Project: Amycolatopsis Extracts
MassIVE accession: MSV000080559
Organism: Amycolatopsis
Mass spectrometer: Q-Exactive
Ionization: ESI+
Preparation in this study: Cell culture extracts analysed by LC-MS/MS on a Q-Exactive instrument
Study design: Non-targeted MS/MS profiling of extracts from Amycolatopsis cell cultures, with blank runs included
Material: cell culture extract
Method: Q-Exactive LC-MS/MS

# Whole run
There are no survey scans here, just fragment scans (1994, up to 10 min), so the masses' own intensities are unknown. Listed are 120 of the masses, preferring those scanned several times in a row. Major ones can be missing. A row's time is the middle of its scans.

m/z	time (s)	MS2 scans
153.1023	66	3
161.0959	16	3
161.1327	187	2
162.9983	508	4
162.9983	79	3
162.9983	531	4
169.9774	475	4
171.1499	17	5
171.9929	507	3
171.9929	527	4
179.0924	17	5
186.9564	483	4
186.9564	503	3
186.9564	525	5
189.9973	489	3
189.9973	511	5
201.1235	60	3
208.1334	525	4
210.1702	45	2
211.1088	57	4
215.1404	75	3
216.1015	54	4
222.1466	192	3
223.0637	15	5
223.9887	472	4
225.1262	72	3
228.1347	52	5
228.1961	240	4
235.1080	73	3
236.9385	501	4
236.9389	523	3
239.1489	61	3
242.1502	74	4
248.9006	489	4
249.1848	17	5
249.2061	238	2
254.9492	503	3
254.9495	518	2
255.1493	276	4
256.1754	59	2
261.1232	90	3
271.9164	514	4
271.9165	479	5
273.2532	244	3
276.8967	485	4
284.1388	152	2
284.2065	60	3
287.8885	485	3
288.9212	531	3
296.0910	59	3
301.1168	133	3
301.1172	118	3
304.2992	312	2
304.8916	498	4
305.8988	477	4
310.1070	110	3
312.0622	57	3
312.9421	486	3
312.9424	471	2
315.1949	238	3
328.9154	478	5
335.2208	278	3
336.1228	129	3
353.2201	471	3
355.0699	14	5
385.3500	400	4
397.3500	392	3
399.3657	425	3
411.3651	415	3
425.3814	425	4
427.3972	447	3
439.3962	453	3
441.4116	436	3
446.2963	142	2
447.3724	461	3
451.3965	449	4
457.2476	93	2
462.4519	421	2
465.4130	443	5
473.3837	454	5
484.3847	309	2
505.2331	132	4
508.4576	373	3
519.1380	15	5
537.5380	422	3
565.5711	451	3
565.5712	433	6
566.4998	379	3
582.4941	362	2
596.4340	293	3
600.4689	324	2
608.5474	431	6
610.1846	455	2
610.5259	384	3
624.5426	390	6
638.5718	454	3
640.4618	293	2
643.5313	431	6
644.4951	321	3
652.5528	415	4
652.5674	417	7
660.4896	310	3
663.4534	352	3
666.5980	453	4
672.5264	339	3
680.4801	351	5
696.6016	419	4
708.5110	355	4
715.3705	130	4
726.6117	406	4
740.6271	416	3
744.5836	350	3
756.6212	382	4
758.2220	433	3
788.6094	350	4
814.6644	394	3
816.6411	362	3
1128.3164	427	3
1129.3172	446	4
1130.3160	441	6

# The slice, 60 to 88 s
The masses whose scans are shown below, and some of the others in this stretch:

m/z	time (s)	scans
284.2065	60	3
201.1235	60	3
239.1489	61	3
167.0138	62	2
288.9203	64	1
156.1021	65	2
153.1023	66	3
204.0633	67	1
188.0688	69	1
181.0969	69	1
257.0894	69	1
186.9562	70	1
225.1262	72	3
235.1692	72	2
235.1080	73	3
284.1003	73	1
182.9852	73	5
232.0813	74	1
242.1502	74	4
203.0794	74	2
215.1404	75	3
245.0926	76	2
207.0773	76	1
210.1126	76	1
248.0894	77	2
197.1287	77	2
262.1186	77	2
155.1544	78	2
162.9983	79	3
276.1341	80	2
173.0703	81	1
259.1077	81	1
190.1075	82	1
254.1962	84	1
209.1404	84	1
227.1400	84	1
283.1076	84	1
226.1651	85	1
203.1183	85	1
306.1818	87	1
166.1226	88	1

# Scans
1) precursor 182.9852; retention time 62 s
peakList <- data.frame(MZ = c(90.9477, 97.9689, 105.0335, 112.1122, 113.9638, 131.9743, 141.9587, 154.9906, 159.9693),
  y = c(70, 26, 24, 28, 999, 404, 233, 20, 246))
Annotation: Reads as inorganic or metal-containing ion. Confidence 0.80.

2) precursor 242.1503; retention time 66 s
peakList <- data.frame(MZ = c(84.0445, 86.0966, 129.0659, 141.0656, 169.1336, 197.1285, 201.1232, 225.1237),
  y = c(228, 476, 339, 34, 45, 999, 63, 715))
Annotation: [M+H]+ of C11H19N3O3; a weak lead is CC(C)CC1NC(=O)C(CCC(N)=O)NC1=O or something close to it. Confidence 0.64. Likely class: Carboxylic acids and derivatives.
Peak assignments:
  225.1237 C11H17N2O3+ (loss of NH3)
  201.1232 C9H17N2O3+ (loss of C2H3N)
  197.1285 C10H17N2O2+ (loss of CH3NO)
  169.1336 C9H17N2O+ (loss of C2H3NO2)
  129.0659 C5H9N2O2+ (loss of C6H11NO)
  86.0966 C5H12N+ (loss of C6H8N2O3)
  84.0445 C4H6NO+ (loss of C7H14N2O2)

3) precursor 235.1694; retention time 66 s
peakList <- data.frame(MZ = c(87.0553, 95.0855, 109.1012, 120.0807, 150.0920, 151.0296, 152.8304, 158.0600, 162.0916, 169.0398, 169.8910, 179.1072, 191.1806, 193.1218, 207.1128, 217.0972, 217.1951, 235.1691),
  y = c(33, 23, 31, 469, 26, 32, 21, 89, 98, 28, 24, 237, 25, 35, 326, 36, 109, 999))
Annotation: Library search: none. No confident formula. Losses from the precursor: C4H8 to 179.1072. Fragments with one fitting formula: 109.1012 C8H13+.

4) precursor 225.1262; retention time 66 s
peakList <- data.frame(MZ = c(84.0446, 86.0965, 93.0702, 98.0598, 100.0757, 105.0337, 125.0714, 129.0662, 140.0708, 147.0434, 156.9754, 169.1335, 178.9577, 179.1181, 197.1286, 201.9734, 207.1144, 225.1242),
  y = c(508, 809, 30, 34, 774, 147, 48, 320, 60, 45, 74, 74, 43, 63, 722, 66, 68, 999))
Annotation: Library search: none. No confident formula. Fragments with one fitting formula: 86.0965 C5H12N+. Commonly read as 86.0965 (leucine or isoleucine immonium), though other structures fit.

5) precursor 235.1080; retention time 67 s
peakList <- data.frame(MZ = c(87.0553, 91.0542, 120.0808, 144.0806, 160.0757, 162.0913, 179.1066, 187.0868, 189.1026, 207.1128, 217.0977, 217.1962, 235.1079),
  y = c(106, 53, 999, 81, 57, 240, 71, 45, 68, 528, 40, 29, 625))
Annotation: [M+H]+ of C12H14N2O3; a weak lead is CYCLO(-PHE-SER), O=C1NC(Cc2ccccc2)C(=O)NC1CO or something close to it. Confidence 0.62. Likely class: Carboxylic acids and derivatives.
Peak assignments:
  235.1079 C12H15N2O3+ (precursor)
  207.1128 C11H15N2O2+ (loss of CO)
  189.1026 C11H13N2O+ (loss of CH2O2)
  187.0868 C11H11N2O+ (loss of CH4O2)
  179.1066 C11H15O2+ (loss of CN2O)
  162.0913 C10H12NO+ (loss of C2H3NO2)
  160.0757 C10H10NO+ (loss of C2H5NO2)
  144.0806 C10H10N+ (loss of C2H5NO3)
  120.0808 C8H10N+ (loss of C4H5NO3)
  91.0542 C7H7+ (loss of C5H8N2O3)
  87.0553 C3H7N2O+ (loss of C9H8O2)

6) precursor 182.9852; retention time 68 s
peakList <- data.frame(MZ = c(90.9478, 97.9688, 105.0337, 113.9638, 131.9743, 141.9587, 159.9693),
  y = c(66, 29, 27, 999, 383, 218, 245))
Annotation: Reads as inorganic or metal-containing ion. Confidence 0.80.

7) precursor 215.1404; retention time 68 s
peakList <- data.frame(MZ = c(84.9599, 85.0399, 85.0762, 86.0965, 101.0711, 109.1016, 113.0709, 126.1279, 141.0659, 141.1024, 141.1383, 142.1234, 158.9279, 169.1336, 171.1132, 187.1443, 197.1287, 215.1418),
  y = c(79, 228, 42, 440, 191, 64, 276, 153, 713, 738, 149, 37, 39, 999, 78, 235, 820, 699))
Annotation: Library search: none. Formula candidates: C10H19N2O3+ 0.84. The first would be C10H18N2O3 as [M+H]+. Assuming C10H19N2O3+: fragments: 197.1287 C10H17N2O2+, 187.1443 C9H19N2O2+, 171.1132 C8H15N2O2+, 169.1336 C9H17N2O+, 141.1383 C8H17N2+, 141.1024 C7H13N2O+, 141.0659 C6H9N2O2+, 126.1279 C8H16N+, 113.0709 C5H9N2O+, 109.1016 C8H13+, 101.0711 C4H9N2O+, 86.0965 C5H12N+, 85.0762 C4H9N2+, 85.0399 C3H5N2O+. Losses from the precursor: H2O to 197.1287, CO to 187.1443.

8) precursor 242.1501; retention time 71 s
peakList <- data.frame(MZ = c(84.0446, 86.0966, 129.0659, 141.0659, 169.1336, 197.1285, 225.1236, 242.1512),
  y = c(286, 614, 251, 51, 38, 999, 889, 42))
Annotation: [M+H]+ of C11H19N3O3; a weak lead is CC(C)CC1NC(=O)C(CCC(N)=O)NC1=O or something close to it. Confidence 0.64. Likely class: Carboxylic acids and derivatives.
Peak assignments:
  242.1512 C11H20N3O3+ (precursor)
  225.1236 C11H17N2O3+ (loss of NH3)
  197.1285 C10H17N2O2+ (loss of CH3NO)
  141.0659 C6H9N2O2+ (loss of C5H11NO)
  129.0659 C5H9N2O2+ (loss of C6H11NO)
  86.0966 C5H12N+ (loss of C6H8N2O3)
  84.0446 C4H6NO+ (loss of C7H14N2O2)

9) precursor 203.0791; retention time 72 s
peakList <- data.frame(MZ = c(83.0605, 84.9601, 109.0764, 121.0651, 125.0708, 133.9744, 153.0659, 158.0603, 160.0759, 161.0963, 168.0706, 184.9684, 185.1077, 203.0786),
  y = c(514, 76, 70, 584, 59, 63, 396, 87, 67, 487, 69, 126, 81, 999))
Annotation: The ion is C9H12N2NaO2+. This ion alone may not settle the call. Confidence 0.96.
Peak assignments:
  203.0786 C9H12N2NaO2+ (precursor)
  153.0659 C7H9N2O2+ (loss of C2H3Na)
  125.0708 C6H9N2O+ (loss of C3H3NaO)
  121.0651 C8H9O+ (loss of CH3N2NaO)
  109.0764 C6H9N2+ (loss of C3H3NaO2)
  83.0605 C4H7N2+ (loss of C5H5NaO2)

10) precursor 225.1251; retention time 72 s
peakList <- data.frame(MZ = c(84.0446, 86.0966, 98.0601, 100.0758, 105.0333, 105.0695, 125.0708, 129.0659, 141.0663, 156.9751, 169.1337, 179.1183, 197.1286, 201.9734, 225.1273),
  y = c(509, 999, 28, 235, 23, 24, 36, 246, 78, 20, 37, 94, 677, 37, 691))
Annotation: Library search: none. No confident formula. Fragments with one fitting formula: 129.0659 C5H9N2O2+, 86.0966 C5H12N+, 84.0446 C4H6NO+. Commonly read as 86.0966 (leucine or isoleucine immonium), 84.0446 (glutamate or glutamine fragment), though other structures fit.

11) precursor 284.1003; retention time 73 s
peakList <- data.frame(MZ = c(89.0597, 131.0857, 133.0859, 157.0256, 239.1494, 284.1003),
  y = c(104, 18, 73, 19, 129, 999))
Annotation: The ion is C13H15N3NaO3+. This ion alone may not settle the call.

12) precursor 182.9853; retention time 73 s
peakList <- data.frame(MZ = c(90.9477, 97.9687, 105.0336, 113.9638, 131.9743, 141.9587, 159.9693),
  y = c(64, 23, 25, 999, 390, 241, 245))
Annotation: Reads as inorganic or metal-containing ion. Confidence 0.80.

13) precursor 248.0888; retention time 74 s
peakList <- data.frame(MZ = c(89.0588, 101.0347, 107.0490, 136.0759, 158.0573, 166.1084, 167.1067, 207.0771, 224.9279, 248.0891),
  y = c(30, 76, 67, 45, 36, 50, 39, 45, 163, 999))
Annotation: The ion is C11H15NNaO4+. This ion alone may not settle the call.

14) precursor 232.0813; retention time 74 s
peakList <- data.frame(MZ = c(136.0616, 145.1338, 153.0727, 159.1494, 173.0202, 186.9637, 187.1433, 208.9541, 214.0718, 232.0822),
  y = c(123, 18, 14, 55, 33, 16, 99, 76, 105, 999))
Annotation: Tentatively Desciclovir, Nc1ncc2ncn(COCCO)c2n1 (C8H11N5O2, [M+Na]+).

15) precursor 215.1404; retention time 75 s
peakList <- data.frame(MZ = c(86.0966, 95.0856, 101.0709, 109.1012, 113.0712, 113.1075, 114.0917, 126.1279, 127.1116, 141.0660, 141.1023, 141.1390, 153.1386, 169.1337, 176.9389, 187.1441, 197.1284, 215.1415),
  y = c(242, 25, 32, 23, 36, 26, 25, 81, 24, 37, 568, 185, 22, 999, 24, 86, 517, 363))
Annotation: Ion C10H19N2O3+, likely [M+H]+ of C10H18N2O3; structure open. Confidence 0.95.
Ranked candidates for C10H18N2O3 [M+H]+:
  CC(C)CC1NC(=O)C(C(C)O)NC1=O: 0.20
  3-butan-2-yl-6-(1-hydroxyethyl)piperazine-2,5-dione, CCC(C)C1NC(=O)C(C(C)O)NC1=O (in silico): 0.08
  other: 0.72
Peak assignments:
  215.1415 C10H19N2O3+ (precursor)
  197.1284 C10H17N2O2+ (loss of H2O)
  187.1441 C9H19N2O2+ (loss of CO)
  169.1337 C9H17N2O+ (loss of CH2O2)
  141.1390 C8H17N2+ (loss of C2H2O3)
  141.1023 C7H13N2O+ (loss of C3H6O2)
  126.1279 C8H16N+ (loss of C2H3NO3)
  86.0966 C5H12N+ (loss of C5H7NO3)

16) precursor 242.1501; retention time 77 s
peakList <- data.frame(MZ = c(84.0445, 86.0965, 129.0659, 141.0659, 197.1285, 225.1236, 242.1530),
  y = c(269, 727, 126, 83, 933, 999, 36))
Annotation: [M+H]+ of C11H19N3O3; a weak lead is CC(C)CC1NC(=O)C(CCC(N)=O)NC1=O or something close to it. Confidence 0.64. Likely class: Carboxylic acids and derivatives.
Peak assignments:
  225.1236 C11H17N2O3+ (loss of NH3)
  197.1285 C10H17N2O2+ (loss of CH3NO)
  141.0659 C6H9N2O2+ (loss of C5H11NO)
  129.0659 C5H9N2O2+ (loss of C6H11NO)
  86.0965 C5H12N+ (loss of C6H8N2O3)
  84.0445 C4H6NO+ (loss of C7H14N2O2)

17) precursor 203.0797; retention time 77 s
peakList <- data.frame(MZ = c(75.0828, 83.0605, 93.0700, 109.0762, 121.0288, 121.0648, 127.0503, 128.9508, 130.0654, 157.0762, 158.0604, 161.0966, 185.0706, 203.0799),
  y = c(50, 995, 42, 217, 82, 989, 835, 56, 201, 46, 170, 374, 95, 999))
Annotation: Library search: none. No confident formula. Fragments with one fitting formula: 127.0503 C5H7N2O2+, 109.0762 C6H9N2+, 83.0605 C4H7N2+.

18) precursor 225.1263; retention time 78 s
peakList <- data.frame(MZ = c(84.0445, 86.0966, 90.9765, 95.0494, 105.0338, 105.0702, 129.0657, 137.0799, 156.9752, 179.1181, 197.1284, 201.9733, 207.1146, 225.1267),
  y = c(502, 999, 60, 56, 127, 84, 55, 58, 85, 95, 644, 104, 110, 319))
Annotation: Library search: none. No confident formula. Fragments with one fitting formula: 105.0702 C8H9+, 95.0494 C6H7O+, 86.0966 C5H12N+. Commonly read as 86.0966 (leucine or isoleucine immonium), though other structures fit.

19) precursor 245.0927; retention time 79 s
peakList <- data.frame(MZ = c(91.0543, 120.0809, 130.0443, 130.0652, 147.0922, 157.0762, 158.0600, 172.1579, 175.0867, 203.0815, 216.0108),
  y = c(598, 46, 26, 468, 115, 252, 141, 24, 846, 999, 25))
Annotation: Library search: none. Formula candidates: C13H13N2O3+ 0.88. The first would be C13H12N2O3 as [M+H]+. Assuming C13H13N2O3+: peaks explained: 203.0815 C11H11N2O2+, 175.0867 C10H11N2O+, 158.0600 C10H8NO+, 157.0762 C10H9N2+, 147.0922 C9H11N2+, 130.0652 C9H8N+, 120.0809 C8H10N+, 91.0543 C7H7+. Losses from the precursor: C2H2O to 203.0815.

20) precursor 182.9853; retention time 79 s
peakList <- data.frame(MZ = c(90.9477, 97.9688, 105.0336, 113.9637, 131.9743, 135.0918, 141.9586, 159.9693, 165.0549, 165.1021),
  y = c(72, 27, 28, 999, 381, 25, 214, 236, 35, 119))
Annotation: Reads as inorganic or metal-containing ion. Confidence 0.80.

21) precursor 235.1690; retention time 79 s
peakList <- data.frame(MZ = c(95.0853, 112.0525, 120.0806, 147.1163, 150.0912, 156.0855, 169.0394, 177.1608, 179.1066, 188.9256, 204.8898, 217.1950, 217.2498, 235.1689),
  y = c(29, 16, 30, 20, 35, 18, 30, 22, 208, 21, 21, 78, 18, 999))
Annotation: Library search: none. No confident formula. Losses from the precursor: C4H8 to 179.1066. Fragments with one fitting formula: 147.1163 C11H15+, 95.0853 C7H11+.

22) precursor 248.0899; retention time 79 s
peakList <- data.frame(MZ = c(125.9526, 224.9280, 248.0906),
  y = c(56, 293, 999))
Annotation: Best ion formula, uncertain: C11H15NNaO4+. This scan alone may not settle the call.

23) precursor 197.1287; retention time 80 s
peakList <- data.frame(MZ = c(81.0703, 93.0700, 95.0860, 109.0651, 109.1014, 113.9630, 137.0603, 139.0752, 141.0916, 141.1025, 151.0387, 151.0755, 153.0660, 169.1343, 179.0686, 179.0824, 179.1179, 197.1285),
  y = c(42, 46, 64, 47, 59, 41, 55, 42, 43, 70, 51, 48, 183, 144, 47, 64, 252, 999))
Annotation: The ion is C10H17N2O2+. Confidence 0.99.
Peak assignments:
  197.1285 C10H17N2O2+ (precursor)
  179.1179 C10H15N2O+ (loss of H2O)
  169.1343 C9H17N2O+ (loss of CO)
  153.0660 C7H9N2O2+ (loss of C3H8)
  151.0755 C9H11O2+ (loss of CH6N2)
  141.1025 C7H13N2O+ (loss of C3H4O)
  141.0916 C8H13O2+ (loss of C2H4N2)
  139.0752 C8H11O2+ (loss of C2H6N2)
  137.0603 C8H9O2+ (loss of C2H8N2)
  109.1014 C8H13+ (loss of C2H4N2O2)
  109.0651 C7H9O+ (loss of C3H8N2O)
  95.0860 C7H11+ (loss of C3H6N2O2)
  93.0700 C7H9+ (loss of C3H8N2O2)
  81.0703 C6H9+ (loss of C4H8N2O2)

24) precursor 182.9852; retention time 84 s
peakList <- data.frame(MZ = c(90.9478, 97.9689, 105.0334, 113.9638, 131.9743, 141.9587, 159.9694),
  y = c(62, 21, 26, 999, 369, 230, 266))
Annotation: Reads as inorganic or metal-containing ion. Confidence 0.80.

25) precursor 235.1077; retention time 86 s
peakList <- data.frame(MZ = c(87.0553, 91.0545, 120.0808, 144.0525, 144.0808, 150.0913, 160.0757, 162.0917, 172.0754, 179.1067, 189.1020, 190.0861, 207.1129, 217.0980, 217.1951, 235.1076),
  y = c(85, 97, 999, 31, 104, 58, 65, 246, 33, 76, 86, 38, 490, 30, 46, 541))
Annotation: [M+H]+ of C12H14N2O3; a weak lead is CYCLO(-PHE-SER), O=C1NC(Cc2ccccc2)C(=O)NC1CO or something close to it. Confidence 0.61. Likely class: Carboxylic acids and derivatives.
Peak assignments:
  235.1076 C12H15N2O3+ (precursor)
  207.1129 C11H15N2O2+ (loss of CO)
  189.1020 C11H13N2O+ (loss of CH2O2)
  179.1067 C11H15O2+ (loss of CN2O)
  162.0917 C10H12NO+ (loss of C2H3NO2)
  160.0757 C10H10NO+ (loss of C2H5NO2)
  150.0913 C9H12NO+ (loss of C3H3NO2)
  144.0808 C10H10N+ (loss of C2H5NO3)
  120.0808 C8H10N+ (loss of C4H5NO3)
  91.0545 C7H7+ (loss of C5H8N2O3)
  87.0553 C3H7N2O+ (loss of C9H8O2)

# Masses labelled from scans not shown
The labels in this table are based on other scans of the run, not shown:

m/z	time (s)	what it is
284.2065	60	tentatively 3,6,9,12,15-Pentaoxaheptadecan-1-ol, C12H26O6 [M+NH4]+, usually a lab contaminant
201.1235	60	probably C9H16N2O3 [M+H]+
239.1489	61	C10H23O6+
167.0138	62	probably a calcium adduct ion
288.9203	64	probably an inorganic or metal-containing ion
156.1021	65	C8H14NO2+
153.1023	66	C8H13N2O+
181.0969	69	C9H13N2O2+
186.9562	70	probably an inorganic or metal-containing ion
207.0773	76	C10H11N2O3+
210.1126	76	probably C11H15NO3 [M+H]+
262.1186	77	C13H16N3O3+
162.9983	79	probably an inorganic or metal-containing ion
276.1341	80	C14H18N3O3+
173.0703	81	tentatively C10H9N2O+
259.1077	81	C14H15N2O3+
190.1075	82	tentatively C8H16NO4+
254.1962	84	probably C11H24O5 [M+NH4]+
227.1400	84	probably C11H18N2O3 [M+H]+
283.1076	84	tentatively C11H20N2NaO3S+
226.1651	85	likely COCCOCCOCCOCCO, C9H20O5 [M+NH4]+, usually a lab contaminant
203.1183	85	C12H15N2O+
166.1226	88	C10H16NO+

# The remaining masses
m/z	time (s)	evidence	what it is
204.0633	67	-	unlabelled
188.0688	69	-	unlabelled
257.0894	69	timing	probably [M+Na]+ of the molecule that gives 235.1080 (tentatively CYCLO(-PHE-SER) or an isomer)
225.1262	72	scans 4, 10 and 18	unlabelled
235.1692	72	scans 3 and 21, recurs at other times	unlabelled (perhaps background, or a peak's tail)
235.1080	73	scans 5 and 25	tentatively CYCLO(-PHE-SER) or an isomer, C12H14N2O3 [M+H]+
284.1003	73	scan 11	probably C13H15N3NaO3+
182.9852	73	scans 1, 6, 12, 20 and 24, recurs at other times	probably an inorganic or metal-containing ion (perhaps background, or a peak's tail)
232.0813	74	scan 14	tentatively Desciclovir, C8H11N5O2 [M+Na]+
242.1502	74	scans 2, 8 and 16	tentatively CC(C)CC1NC(=O)C(CCC(N)=O)NC1=O or an isomer, C11H19N3O3 [M+H]+
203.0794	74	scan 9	probably C9H12N2NaO2+
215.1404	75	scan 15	probably C10H18N2O3 [M+H]+
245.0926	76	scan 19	unlabelled
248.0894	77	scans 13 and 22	probably C11H15NNaO4+
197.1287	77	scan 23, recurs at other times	C10H17N2O2+ (perhaps background, or a peak's tail)
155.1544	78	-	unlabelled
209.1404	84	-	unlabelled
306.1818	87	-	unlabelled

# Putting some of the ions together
- At 73 s, 2 masses probably come from one molecule, tentatively CYCLO(-PHE-SER) or an isomer (C12H14N2O3): 235.1080 [M+H]+ and 257.0894 [M+Na]+.